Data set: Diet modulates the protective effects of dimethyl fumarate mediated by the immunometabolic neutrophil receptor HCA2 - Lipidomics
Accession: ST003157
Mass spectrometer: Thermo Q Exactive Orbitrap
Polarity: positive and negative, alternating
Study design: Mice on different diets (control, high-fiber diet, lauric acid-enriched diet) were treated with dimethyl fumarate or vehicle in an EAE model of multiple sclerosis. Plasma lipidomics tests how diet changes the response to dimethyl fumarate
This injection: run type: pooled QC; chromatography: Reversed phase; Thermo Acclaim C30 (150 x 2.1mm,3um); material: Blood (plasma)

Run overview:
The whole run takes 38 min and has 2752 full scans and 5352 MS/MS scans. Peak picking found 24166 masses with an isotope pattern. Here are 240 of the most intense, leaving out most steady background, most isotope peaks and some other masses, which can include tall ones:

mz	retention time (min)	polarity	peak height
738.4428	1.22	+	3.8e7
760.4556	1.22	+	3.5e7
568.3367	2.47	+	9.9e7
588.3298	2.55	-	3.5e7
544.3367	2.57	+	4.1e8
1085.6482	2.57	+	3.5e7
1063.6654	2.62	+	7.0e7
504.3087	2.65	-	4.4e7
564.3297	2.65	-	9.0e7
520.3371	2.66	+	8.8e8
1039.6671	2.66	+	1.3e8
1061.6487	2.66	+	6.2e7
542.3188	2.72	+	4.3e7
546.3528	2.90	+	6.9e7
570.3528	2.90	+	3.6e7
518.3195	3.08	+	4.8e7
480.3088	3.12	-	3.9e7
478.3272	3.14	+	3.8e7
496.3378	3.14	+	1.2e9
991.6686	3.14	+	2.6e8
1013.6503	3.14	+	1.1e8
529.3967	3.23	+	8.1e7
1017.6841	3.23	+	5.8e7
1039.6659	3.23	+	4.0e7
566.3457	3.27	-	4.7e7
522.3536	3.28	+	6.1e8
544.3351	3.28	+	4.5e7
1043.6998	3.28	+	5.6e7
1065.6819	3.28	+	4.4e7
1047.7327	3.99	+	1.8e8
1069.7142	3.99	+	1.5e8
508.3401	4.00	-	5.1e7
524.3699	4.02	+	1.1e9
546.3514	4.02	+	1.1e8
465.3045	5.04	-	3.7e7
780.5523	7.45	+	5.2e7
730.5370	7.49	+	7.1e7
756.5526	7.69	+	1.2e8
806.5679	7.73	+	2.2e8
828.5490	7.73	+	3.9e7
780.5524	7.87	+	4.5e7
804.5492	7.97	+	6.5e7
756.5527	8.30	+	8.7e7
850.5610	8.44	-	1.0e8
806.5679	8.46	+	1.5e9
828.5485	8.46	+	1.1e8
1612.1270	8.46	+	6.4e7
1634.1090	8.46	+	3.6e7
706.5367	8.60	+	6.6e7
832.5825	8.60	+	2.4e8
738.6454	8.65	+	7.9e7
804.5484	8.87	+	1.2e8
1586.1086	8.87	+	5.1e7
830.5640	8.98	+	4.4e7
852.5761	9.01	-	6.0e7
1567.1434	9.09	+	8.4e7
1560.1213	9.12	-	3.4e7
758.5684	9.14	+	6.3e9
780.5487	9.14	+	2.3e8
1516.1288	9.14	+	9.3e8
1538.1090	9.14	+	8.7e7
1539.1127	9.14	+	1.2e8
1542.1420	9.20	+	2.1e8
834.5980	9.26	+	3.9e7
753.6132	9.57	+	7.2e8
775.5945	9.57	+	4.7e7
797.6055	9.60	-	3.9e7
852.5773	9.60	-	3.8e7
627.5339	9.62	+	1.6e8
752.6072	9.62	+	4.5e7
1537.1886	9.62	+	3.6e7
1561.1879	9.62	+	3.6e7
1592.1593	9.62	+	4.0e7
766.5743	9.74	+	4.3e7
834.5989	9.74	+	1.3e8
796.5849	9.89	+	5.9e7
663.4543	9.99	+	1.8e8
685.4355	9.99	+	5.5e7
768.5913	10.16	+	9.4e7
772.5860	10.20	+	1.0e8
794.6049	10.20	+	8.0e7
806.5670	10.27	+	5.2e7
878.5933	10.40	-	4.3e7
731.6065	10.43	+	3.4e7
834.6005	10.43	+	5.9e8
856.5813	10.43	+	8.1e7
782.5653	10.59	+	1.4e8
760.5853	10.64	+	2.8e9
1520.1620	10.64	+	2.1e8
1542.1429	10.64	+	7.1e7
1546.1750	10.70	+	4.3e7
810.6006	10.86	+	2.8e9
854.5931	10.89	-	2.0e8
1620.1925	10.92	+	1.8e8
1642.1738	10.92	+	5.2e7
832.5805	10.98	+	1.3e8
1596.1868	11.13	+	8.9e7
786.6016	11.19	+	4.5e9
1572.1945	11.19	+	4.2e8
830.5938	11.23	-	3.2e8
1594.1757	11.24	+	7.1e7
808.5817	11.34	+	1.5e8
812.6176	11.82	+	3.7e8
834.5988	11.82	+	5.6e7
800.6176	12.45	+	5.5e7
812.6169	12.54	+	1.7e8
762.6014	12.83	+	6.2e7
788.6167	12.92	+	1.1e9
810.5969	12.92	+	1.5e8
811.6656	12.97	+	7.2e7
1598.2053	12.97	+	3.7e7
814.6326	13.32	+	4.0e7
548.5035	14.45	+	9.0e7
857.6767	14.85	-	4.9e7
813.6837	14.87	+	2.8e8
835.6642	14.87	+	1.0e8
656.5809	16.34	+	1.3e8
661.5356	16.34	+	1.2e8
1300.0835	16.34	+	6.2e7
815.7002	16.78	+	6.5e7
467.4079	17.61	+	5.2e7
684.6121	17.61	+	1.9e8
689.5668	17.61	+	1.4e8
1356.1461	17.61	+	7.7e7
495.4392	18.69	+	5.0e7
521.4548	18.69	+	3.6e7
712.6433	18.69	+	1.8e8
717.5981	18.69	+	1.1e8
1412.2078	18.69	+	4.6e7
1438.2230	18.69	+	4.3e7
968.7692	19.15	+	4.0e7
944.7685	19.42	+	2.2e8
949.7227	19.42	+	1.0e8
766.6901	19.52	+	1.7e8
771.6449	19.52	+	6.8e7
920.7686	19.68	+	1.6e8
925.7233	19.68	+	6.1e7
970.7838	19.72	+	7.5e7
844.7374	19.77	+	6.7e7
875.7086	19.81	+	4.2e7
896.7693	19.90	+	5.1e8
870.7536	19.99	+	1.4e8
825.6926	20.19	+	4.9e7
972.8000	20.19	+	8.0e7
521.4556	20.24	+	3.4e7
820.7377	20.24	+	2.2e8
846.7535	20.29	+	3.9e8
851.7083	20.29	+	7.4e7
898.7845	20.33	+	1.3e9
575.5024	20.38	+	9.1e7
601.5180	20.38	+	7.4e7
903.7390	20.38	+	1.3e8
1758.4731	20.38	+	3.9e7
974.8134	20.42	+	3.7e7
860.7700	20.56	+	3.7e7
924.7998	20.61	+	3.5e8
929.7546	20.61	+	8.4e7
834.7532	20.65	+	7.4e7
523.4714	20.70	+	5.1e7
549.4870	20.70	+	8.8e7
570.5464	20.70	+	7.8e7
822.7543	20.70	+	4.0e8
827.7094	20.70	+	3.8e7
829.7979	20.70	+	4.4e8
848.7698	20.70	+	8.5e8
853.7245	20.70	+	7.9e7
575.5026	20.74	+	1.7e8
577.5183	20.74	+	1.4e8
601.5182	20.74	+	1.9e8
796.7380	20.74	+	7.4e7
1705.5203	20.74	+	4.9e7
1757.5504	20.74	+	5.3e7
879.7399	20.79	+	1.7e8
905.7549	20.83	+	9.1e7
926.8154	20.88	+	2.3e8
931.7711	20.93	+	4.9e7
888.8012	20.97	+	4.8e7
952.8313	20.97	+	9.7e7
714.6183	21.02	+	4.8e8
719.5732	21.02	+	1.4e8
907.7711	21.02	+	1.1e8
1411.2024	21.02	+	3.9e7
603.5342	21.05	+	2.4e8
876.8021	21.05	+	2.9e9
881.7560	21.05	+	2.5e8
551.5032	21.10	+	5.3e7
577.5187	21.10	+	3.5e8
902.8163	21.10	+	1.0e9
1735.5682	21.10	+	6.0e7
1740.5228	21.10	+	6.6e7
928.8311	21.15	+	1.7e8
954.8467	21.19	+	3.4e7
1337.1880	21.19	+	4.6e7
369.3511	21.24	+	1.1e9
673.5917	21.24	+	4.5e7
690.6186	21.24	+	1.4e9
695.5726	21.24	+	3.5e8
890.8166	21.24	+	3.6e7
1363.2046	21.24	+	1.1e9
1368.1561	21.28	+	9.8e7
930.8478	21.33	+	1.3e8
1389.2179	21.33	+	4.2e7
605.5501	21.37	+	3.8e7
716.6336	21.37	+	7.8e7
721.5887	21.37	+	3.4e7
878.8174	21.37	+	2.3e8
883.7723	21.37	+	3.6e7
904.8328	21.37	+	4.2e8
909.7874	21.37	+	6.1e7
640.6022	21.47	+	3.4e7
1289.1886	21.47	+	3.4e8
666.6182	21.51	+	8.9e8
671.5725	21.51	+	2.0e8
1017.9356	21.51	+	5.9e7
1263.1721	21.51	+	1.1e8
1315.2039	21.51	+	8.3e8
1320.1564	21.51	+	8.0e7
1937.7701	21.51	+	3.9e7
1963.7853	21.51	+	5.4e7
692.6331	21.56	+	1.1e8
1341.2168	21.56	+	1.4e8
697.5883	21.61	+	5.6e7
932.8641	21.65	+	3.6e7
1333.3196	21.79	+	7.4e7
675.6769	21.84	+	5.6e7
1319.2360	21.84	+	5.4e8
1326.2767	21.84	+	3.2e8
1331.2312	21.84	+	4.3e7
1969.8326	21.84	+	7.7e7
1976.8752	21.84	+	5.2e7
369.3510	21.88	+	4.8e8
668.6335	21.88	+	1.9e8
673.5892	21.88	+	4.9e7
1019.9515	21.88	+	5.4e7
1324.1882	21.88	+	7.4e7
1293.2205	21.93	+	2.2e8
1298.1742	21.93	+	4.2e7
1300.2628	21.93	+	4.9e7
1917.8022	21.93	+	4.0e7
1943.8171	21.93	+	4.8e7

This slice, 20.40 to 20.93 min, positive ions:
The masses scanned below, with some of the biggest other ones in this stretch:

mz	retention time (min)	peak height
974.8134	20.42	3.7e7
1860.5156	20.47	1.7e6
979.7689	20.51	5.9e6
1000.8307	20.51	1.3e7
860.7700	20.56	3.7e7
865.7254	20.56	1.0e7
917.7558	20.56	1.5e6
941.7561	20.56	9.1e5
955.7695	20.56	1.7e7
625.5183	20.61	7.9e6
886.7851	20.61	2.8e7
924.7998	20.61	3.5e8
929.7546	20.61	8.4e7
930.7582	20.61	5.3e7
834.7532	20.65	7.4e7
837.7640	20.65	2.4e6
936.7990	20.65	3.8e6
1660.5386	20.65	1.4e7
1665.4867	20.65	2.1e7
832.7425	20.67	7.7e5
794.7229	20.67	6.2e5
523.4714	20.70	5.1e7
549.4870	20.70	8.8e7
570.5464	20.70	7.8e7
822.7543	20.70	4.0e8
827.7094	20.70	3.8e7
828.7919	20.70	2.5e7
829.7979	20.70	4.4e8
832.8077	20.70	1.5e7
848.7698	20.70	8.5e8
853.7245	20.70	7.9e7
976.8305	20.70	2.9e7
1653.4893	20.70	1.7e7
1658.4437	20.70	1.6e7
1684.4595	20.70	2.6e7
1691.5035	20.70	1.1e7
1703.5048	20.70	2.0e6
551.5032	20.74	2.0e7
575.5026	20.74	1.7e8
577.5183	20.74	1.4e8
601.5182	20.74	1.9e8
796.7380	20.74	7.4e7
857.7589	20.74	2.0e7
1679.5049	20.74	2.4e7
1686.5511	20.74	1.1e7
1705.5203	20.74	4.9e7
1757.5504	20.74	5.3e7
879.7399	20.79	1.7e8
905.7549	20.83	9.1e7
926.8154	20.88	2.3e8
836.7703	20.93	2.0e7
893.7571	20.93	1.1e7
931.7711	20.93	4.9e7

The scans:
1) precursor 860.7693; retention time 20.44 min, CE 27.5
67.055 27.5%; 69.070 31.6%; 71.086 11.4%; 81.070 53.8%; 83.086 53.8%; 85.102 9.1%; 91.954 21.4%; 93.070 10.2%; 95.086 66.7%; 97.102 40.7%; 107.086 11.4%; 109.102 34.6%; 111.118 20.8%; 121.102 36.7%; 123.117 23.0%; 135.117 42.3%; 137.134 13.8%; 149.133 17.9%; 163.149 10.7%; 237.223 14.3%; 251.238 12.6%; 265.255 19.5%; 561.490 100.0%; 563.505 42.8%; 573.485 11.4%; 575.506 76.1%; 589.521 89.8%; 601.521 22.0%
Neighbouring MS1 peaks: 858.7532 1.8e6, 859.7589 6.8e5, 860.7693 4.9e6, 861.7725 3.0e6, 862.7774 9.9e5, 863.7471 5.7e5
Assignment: Level 3: TG 51:3 | C54H98O6 | [M+NH4]+.
Peak assignments: 67.055 = C5H7+; 69.070 = C5H9+; 71.086 = C5H11+; 81.070 = C6H9+; 83.086 = C6H11+; 85.102 = C6H13+; 93.070 = C7H9+; 95.086 = C7H11+; 97.102 = C7H13+; 107.086 = C8H11+; 109.102 = C8H13+; 111.118 = C8H15+; 121.102 = C9H13+; 123.117 = C9H15+; 135.117 = C10H15+; 137.134 = C10H17+; 149.133 = C11H17+; 163.149 = C12H19+; 237.223 = C16H29O+; 251.238 = C17H31O+; 265.255 = C18H33O+; 561.490 = C36H65O4+; 563.505 = C36H67O4+; 575.506 = C37H67O4+; 589.521 = C38H69O4+; 601.521 = C39H69O4+

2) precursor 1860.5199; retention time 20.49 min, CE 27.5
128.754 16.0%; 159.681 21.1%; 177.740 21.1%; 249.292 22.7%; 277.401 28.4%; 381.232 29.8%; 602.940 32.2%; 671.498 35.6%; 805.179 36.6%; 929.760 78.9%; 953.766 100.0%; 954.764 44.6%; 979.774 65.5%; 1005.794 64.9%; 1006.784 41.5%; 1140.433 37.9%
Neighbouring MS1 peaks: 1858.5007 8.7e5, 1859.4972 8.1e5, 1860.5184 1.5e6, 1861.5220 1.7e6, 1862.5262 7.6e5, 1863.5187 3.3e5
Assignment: Ion formula C120H204NaO12+; adduct and structure open. Another ion of the same compound would help confirm this. Some main peaks are unassigned, so the spectrum may be mixed.

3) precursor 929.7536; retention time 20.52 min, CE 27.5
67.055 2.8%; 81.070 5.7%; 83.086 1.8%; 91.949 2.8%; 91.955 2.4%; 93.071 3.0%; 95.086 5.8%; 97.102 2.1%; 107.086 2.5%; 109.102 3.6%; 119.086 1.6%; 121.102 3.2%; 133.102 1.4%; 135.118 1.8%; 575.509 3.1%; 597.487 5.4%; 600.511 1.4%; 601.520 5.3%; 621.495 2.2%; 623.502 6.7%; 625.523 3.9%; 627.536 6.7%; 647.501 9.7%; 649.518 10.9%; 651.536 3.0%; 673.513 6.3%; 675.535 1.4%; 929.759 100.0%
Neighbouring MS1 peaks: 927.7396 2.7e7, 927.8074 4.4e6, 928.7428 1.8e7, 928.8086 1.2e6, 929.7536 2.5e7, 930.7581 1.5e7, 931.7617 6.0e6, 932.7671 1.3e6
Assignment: Ion formula probably C59H102NaO6+.
Peak assignments: 67.055 = C5H7+; 81.070 = C6H9+; 83.086 = C6H11+; 93.071 = C7H9+; 95.086 = C7H11+; 97.102 = C7H13+; 107.086 = C8H11+; 109.102 = C8H13+; 119.086 = C9H11+; 121.102 = C9H13+; 133.102 = C10H13+; 135.118 = C10H15+; 575.509 = C37H67O4+; 621.495 = C41H65O4+; 929.759 = precursor

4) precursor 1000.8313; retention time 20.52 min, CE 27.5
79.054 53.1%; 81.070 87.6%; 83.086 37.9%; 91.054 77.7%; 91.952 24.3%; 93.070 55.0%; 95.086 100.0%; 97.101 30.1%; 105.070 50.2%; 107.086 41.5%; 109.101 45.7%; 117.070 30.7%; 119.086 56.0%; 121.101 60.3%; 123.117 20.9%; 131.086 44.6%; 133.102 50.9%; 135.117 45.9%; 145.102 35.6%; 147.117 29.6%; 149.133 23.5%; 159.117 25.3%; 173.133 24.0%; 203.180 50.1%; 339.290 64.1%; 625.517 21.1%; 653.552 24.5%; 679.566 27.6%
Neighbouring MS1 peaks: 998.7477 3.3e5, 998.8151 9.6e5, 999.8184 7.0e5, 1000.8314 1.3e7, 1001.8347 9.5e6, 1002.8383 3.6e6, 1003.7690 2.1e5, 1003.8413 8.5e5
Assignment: Level 3: TG 62:10 | C65H106O6 | [M+NH4]+.
Peak assignments: 79.054 = C6H7+; 81.070 = C6H9+; 83.086 = C6H11+; 91.054 = C7H7+; 93.070 = C7H9+; 95.086 = C7H11+; 97.101 = C7H13+; 105.070 = C8H9+; 107.086 = C8H11+; 109.101 = C8H13+; 117.070 = C9H9+; 119.086 = C9H11+; 121.101 = C9H13+; 123.117 = C9H15+; 131.086 = C10H11+; 133.102 = C10H13+; 135.117 = C10H15+; 145.102 = C11H13+; 147.117 = C11H15+; 149.133 = C11H17+; 159.117 = C12H15+; 173.133 = C13H17+; 203.180 = C15H23+; 339.290 = C21H39O3+; 625.517 = C41H69O4+; 653.552 = C43H73O4+; 679.566 = C45H75O4+

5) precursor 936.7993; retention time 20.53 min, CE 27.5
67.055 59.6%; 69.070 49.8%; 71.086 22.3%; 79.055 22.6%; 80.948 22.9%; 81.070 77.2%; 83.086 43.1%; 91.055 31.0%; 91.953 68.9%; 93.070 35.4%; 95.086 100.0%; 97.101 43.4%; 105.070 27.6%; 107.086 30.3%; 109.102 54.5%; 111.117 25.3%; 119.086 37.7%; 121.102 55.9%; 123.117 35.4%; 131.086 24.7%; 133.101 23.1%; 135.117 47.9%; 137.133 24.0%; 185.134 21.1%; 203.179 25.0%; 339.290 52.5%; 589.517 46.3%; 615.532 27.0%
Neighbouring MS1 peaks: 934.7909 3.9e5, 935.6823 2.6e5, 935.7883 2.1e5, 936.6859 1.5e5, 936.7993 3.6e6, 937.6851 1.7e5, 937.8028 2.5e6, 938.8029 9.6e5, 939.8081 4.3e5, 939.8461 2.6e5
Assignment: Ion formula probably C60H106NO6+.
Peak assignments: 67.055 = C5H7+; 69.070 = C5H9+; 71.086 = C5H11+; 79.055 = C6H7+; 81.070 = C6H9+; 83.086 = C6H11+; 91.055 = C7H7+; 93.070 = C7H9+; 95.086 = C7H11+; 97.101 = C7H13+; 105.070 = C8H9+; 107.086 = C8H11+; 109.102 = C8H13+; 111.117 = C8H15+; 119.086 = C9H11+; 121.102 = C9H13+; 123.117 = C9H15+; 131.086 = C10H11+; 133.101 = C10H13+; 135.117 = C10H15+; 137.133 = C10H17+; 185.134 = C14H17+; 203.179 = C15H23+; 339.290 = C21H39O3+; 589.517 = C38H69O4+; 615.532 = C40H71O4+

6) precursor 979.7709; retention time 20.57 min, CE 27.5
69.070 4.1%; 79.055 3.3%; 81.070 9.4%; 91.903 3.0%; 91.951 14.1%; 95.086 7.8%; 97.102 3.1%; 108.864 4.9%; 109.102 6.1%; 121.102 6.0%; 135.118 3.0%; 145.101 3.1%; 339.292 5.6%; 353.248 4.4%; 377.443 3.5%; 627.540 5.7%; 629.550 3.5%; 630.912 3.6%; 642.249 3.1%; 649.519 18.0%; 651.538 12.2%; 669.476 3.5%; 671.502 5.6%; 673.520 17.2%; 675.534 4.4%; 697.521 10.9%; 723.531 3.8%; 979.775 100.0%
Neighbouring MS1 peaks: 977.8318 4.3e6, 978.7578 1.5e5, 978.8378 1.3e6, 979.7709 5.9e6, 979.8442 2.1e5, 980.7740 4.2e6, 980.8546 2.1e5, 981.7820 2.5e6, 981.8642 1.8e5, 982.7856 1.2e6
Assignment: Ion formula probably C63H104NaO6+.
Peak assignments: 69.070 = C5H9+; 79.055 = C6H7+; 81.070 = C6H9+; 95.086 = C7H11+; 97.102 = C7H13+; 109.102 = C8H13+; 121.102 = C9H13+; 135.118 = C10H15+; 145.101 = C11H13+; 339.292 = C21H39O3+; 627.540 = C41H71O4+; 723.531 = C47H72NaO4+; 979.775 = precursor

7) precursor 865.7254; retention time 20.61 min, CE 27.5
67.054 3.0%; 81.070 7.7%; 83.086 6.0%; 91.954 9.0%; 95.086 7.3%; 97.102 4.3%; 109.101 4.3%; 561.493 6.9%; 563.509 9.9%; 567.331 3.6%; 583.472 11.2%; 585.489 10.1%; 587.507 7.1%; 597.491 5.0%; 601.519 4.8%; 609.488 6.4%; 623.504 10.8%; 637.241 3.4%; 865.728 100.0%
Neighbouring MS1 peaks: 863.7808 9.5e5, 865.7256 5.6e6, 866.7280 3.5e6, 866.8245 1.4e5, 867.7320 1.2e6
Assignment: Comes out with scan 1, and the two masses fit one molecule, C54H98O6, as [M+NH4]+ there and [M+Na]+ here. The ion is then C54H98NaO6+.
Peak assignments: 67.054 = C5H7+; 81.070 = C6H9+; 83.086 = C6H11+; 95.086 = C7H11+; 97.102 = C7H13+; 109.101 = C8H13+; 561.493 = C36H65O4+; 563.509 = C36H67O4+; 609.488 = C38H66NaO4+; 623.504 = C39H68NaO4+; 865.728 = precursor

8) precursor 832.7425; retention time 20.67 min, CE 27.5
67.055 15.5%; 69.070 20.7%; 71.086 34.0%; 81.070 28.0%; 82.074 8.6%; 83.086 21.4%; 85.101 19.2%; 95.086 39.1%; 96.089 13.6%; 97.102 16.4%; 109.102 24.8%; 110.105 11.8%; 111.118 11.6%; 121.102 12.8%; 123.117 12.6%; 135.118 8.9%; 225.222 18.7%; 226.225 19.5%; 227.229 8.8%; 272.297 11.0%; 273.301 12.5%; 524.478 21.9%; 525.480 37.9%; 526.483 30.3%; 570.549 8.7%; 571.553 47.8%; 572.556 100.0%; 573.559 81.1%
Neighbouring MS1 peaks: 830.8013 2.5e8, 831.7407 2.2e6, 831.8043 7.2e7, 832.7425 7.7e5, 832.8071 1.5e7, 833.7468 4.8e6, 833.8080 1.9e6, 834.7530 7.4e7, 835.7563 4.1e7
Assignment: Low-mass fragments fit 135.118 C10H15+, 123.117 C9H15+, 121.102 C9H13+, 111.118 C8H15+, 109.102 C8H13+, 97.102 C7H13+, 95.086 C7H11+, 85.101 C6H13+, 83.086 C6H11+, 81.070 C6H9+, 71.086 C5H11+, 69.070 C5H9+, 67.055 C5H7+. No formula scored well. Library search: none. The spectrum may be mixed.

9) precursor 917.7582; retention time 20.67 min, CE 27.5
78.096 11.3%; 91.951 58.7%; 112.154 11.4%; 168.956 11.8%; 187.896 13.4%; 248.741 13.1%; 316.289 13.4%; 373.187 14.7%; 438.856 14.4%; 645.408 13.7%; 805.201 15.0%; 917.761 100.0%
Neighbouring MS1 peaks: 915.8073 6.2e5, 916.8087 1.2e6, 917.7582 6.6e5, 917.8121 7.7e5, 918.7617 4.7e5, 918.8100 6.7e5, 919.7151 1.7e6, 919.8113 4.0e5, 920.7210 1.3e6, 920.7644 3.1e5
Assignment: Ion formula C58H102NaO6+; adduct and structure open. Another ion of the same compound would help confirm this. Some main peaks are unassigned, so the spectrum may be mixed. The spectrum may be mixed.

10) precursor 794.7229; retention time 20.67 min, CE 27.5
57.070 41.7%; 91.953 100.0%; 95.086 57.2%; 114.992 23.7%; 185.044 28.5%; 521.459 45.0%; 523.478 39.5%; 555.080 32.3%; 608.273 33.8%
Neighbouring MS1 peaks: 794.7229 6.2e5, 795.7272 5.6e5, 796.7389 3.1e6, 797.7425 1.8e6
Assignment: Ion formula probably C49H96NO6+.

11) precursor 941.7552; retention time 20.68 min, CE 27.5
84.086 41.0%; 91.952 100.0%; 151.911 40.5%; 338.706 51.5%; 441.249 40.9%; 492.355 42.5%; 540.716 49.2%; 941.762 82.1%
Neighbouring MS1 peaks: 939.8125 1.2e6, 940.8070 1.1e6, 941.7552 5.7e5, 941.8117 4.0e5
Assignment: Ion formula C60H102NaO6+; adduct and structure open. Another ion of the same compound would help confirm this. Some main peaks are unassigned, so the spectrum may be mixed.

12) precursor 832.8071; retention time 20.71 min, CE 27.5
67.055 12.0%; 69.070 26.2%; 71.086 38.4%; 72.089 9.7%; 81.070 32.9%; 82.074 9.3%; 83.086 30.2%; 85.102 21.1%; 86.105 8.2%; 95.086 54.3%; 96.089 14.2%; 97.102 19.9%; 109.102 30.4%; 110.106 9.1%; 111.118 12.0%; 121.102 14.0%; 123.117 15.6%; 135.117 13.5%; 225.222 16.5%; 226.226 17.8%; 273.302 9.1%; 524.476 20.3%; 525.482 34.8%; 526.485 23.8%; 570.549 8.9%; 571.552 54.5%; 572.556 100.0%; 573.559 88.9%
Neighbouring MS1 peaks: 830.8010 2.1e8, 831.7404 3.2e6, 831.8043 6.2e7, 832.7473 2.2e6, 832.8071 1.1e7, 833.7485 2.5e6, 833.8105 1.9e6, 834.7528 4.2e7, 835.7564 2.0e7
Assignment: Low-mass fragments fit 135.117 C10H15+, 123.117 C9H15+, 121.102 C9H13+, 111.118 C8H15+, 109.102 C8H13+, 97.102 C7H13+, 95.086 C7H11+, 85.102 C6H13+, 83.086 C6H11+, 81.070 C6H9+, 71.086 C5H11+, 69.070 C5H9+, 67.055 C5H7+. No formula scored well. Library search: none.

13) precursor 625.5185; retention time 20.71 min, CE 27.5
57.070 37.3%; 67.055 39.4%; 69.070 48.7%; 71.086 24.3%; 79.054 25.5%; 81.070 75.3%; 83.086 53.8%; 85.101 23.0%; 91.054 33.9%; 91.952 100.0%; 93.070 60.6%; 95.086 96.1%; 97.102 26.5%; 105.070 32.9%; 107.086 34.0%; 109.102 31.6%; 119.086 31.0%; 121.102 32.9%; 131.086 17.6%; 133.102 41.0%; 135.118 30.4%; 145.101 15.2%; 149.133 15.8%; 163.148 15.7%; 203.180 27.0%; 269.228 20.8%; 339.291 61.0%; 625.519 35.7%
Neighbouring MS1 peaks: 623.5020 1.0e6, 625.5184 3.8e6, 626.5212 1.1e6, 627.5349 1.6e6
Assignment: Ion formula C41H69O4+; adduct and structure open. (p = 0.99).
Peak assignments: 57.070 = C4H9+; 67.055 = C5H7+; 69.070 = C5H9+; 71.086 = C5H11+; 79.054 = C6H7+; 81.070 = C6H9+; 83.086 = C6H11+; 85.101 = C6H13+; 91.054 = C7H7+; 93.070 = C7H9+; 95.086 = C7H11+; 97.102 = C7H13+; 105.070 = C8H9+; 107.086 = C8H11+; 109.102 = C8H13+; 119.086 = C9H11+; 121.102 = C9H13+; 131.086 = C10H11+; 133.102 = C10H13+; 135.118 = C10H15+; 145.101 = C11H13+; 149.133 = C11H17+; 163.148 = C12H19+; 203.180 = C15H23+; 269.228 = C20H29+; 339.291 = C21H39O3+; 625.519 = precursor

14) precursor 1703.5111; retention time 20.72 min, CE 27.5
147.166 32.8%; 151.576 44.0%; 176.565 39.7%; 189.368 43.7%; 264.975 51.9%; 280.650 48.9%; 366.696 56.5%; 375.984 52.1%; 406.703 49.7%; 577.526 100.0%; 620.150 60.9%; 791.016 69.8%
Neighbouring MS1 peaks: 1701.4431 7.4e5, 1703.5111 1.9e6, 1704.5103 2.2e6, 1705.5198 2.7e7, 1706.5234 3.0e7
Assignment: Ion formula probably C108H200NO12+. Another ion of the same compound would help confirm this. Some main peaks are unassigned, so the spectrum may be mixed.

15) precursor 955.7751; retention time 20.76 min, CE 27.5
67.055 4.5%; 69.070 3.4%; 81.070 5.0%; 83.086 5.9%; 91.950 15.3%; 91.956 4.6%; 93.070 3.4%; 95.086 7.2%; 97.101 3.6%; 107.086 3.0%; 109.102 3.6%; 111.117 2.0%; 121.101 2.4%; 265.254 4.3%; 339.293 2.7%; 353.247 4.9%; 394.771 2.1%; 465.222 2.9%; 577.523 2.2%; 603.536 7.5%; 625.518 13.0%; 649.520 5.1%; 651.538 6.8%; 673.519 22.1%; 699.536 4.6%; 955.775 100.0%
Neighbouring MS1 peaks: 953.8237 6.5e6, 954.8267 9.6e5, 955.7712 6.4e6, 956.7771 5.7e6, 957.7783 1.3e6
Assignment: Ion formula probably C61H104NaO6+.
Peak assignments: 67.055 = C5H7+; 69.070 = C5H9+; 81.070 = C6H9+; 83.086 = C6H11+; 93.070 = C7H9+; 95.086 = C7H11+; 97.101 = C7H13+; 107.086 = C8H11+; 109.102 = C8H13+; 111.117 = C8H15+; 121.101 = C9H13+; 265.254 = C18H33O+; 339.293 = C21H39O3+; 699.536 = C45H72NaO4+; 955.775 = precursor

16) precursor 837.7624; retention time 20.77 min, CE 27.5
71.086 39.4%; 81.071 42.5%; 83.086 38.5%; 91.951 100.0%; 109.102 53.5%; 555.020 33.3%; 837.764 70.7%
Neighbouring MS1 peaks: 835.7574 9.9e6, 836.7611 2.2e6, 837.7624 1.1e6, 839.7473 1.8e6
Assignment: Ion formula probably C51H101N2O6+. Another ion of the same compound would help confirm this. (p = 0.85).
Peak assignments: 71.086 = C5H11+; 81.071 = C6H9+; 83.086 = C6H11+; 109.102 = C8H13+; 837.764 = precursor

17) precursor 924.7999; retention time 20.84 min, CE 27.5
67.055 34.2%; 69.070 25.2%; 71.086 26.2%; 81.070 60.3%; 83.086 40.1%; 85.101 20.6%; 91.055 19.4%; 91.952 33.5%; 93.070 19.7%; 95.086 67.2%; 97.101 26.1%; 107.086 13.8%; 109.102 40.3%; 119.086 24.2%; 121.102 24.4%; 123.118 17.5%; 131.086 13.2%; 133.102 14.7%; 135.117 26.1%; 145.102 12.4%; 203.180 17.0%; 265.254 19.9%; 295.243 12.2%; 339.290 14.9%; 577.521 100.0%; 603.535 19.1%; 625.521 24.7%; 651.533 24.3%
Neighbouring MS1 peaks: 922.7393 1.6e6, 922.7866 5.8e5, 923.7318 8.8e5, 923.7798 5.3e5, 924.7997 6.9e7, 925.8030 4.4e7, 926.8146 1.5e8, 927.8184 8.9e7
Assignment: Level 3: TG 56:6 | C59H102O6 | [M+NH4]+.
Peak assignments: 67.055 = C5H7+; 69.070 = C5H9+; 71.086 = C5H11+; 81.070 = C6H9+; 83.086 = C6H11+; 85.101 = C6H13+; 91.055 = C7H7+; 93.070 = C7H9+; 95.086 = C7H11+; 97.101 = C7H13+; 107.086 = C8H11+; 109.102 = C8H13+; 119.086 = C9H11+; 121.102 = C9H13+; 123.118 = C9H15+; 131.086 = C10H11+; 133.102 = C10H13+; 135.117 = C10H15+; 145.102 = C11H13+; 203.180 = C15H23+; 265.254 = C18H33O+; 295.243 = C22H31+; 339.290 = C21H39O3+; 577.521 = C37H69O4+; 603.535 = C39H71O4+; 625.521 = C41H69O4+; 651.533 = C43H71O4+

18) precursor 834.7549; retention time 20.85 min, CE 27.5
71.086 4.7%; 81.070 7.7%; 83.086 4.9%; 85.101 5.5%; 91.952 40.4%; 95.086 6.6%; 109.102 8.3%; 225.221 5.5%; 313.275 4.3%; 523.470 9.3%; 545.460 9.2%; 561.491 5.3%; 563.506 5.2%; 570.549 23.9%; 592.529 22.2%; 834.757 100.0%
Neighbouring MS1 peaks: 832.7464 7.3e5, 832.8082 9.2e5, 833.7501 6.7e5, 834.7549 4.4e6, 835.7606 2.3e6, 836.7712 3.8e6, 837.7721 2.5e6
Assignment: Ion formula probably C52H100NO6+. (p = 0.58).
Peak assignments: 71.086 = C5H11+; 81.070 = C6H9+; 83.086 = C6H11+; 85.101 = C6H13+; 95.086 = C7H11+; 109.102 = C8H13+; 225.221 = C15H29O+; 313.275 = C19H37O3+; 523.470 = C33H63O4+; 561.491 = C36H65O4+; 563.506 = C36H67O4+; 570.549 = C35H72NO4+; 592.529 = C37H70NO4+; 834.757 = precursor

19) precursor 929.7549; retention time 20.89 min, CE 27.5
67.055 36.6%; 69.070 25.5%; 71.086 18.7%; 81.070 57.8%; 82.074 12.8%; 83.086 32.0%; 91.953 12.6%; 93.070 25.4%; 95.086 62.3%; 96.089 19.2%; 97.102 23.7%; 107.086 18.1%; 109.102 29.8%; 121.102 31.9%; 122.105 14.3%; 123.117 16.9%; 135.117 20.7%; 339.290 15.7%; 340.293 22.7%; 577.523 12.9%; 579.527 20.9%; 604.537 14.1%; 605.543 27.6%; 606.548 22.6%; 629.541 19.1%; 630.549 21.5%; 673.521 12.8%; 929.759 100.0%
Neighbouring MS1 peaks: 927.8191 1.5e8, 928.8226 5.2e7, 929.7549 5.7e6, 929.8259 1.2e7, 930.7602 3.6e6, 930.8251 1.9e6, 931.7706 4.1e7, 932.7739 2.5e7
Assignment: Elutes with scan 17, and together they fit one molecule, C59H102O6, as [M+NH4]+ there and [M+Na]+ here. So this ion is probably C59H102NaO6+.
Peak assignments: 67.055 = C5H7+; 69.070 = C5H9+; 71.086 = C5H11+; 81.070 = C6H9+; 83.086 = C6H11+; 93.070 = C7H9+; 95.086 = C7H11+; 97.102 = C7H13+; 107.086 = C8H11+; 109.102 = C8H13+; 121.102 = C9H13+; 123.117 = C9H15+; 135.117 = C10H15+; 673.521 = C43H70NaO4+; 929.759 = precursor

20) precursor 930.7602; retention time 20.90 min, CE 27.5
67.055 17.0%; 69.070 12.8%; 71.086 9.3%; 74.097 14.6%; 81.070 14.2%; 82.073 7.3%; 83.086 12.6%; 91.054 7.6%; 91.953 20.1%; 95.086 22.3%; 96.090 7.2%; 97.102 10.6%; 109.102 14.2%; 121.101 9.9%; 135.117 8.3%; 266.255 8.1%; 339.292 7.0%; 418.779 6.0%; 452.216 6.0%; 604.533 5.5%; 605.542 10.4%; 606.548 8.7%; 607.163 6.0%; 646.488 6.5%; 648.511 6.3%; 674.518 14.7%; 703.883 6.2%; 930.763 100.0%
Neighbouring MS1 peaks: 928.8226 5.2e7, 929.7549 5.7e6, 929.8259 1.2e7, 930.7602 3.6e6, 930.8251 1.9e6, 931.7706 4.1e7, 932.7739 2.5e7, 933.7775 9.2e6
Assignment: Ion formula probably C59H102NaO6+.

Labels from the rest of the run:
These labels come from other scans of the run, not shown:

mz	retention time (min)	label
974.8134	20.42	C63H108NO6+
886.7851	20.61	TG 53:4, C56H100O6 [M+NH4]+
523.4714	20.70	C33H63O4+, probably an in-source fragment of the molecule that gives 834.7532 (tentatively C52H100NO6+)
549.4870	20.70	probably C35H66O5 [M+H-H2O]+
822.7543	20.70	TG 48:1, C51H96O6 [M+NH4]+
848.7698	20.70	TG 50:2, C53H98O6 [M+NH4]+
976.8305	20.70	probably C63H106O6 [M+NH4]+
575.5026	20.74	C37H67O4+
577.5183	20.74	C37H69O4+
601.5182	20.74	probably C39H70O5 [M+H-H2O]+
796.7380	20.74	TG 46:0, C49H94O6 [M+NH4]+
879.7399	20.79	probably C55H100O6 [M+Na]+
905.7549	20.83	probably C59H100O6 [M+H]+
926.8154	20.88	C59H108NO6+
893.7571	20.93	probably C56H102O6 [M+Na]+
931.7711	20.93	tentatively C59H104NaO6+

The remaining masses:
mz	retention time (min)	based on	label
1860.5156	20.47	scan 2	probably C120H204NaO12+ (the spectrum may be mixed)
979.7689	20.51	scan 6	tentatively C63H104NaO6+
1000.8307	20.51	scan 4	TG 62:10, C65H106O6 [M+NH4]+
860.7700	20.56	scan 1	TG 51:3, C54H98O6 [M+NH4]+
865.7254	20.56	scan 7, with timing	probably [M+Na]+ of the molecule that gives 860.7700 (TG 51:3)
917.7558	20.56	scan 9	probably C58H102NaO6+ (the spectrum may be mixed)
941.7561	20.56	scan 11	probably C60H102NaO6+ (the spectrum may be mixed)
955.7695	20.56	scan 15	tentatively C61H104NaO6+
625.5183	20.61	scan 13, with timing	C41H69O4+, probably an in-source fragment of the molecule that gives 955.7695 (tentatively C61H104NaO6+)
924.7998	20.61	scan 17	TG 56:6, C59H102O6 [M+NH4]+
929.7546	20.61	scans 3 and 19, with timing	probably [M+Na]+ of the molecule that gives 924.7998 (TG 56:6)
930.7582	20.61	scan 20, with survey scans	probably an isotope peak of 929.7546
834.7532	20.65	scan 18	tentatively C52H100NO6+
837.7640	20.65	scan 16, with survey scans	probably an isotope peak of 834.7532, and not the ion that its scan alone suggests
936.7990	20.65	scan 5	tentatively C60H106NO6+
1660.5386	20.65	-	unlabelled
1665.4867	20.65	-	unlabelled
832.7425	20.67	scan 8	unlabelled
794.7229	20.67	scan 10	tentatively C49H96NO6+
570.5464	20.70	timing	probably an in-source fragment of the molecule that gives 834.7532 (tentatively C52H100NO6+)
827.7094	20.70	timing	probably [M+Na]+ of the molecule that gives 822.7543 (TG 48:1)
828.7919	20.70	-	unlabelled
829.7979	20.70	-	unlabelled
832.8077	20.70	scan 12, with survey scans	probably an isotope peak of 829.7979
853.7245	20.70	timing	probably [M+Na]+ of the molecule that gives 848.7698 (TG 50:2)
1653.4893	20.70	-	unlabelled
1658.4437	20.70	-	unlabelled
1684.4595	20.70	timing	probably [2M+Na]+ of the molecule that gives 848.7698 (TG 50:2)
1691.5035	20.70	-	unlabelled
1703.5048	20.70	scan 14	tentatively C108H200NO12+ (the spectrum may be mixed)
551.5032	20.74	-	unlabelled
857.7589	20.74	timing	probably [M+H]+ of the molecule that gives 879.7399 (C55H100O6)
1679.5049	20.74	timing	probably [2M+NH4]+ of the molecule that gives 848.7698 (TG 50:2)
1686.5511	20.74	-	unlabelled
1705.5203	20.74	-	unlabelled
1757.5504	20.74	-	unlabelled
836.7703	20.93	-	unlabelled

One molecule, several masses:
- At 20.56 min, 2 masses probably come from one molecule, TG 51:3 (C54H98O6): 860.7700 [M+NH4]+ and 865.7254 [M+Na]+.
- At 20.61 min, 2 masses probably come from one molecule, TG 56:6 (C59H102O6): 924.7998 [M+NH4]+ and 929.7546 [M+Na]+.
- At 20.70 min, 4 masses probably come from one molecule, TG 50:2 (C53H98O6): 848.7698 [M+NH4]+, 853.7245 [M+Na]+, 1684.4595 [2M+Na]+ and 1679.5049 [2M+NH4]+.
- At 20.70 min, 2 masses probably come from one molecule, TG 48:1 (C51H96O6): 822.7543 [M+NH4]+ and 827.7094 [M+Na]+.
- At 20.79 min, 2 masses probably come from one molecule, C55H100O6: 879.7399 [M+Na]+ and 857.7589 [M+H]+.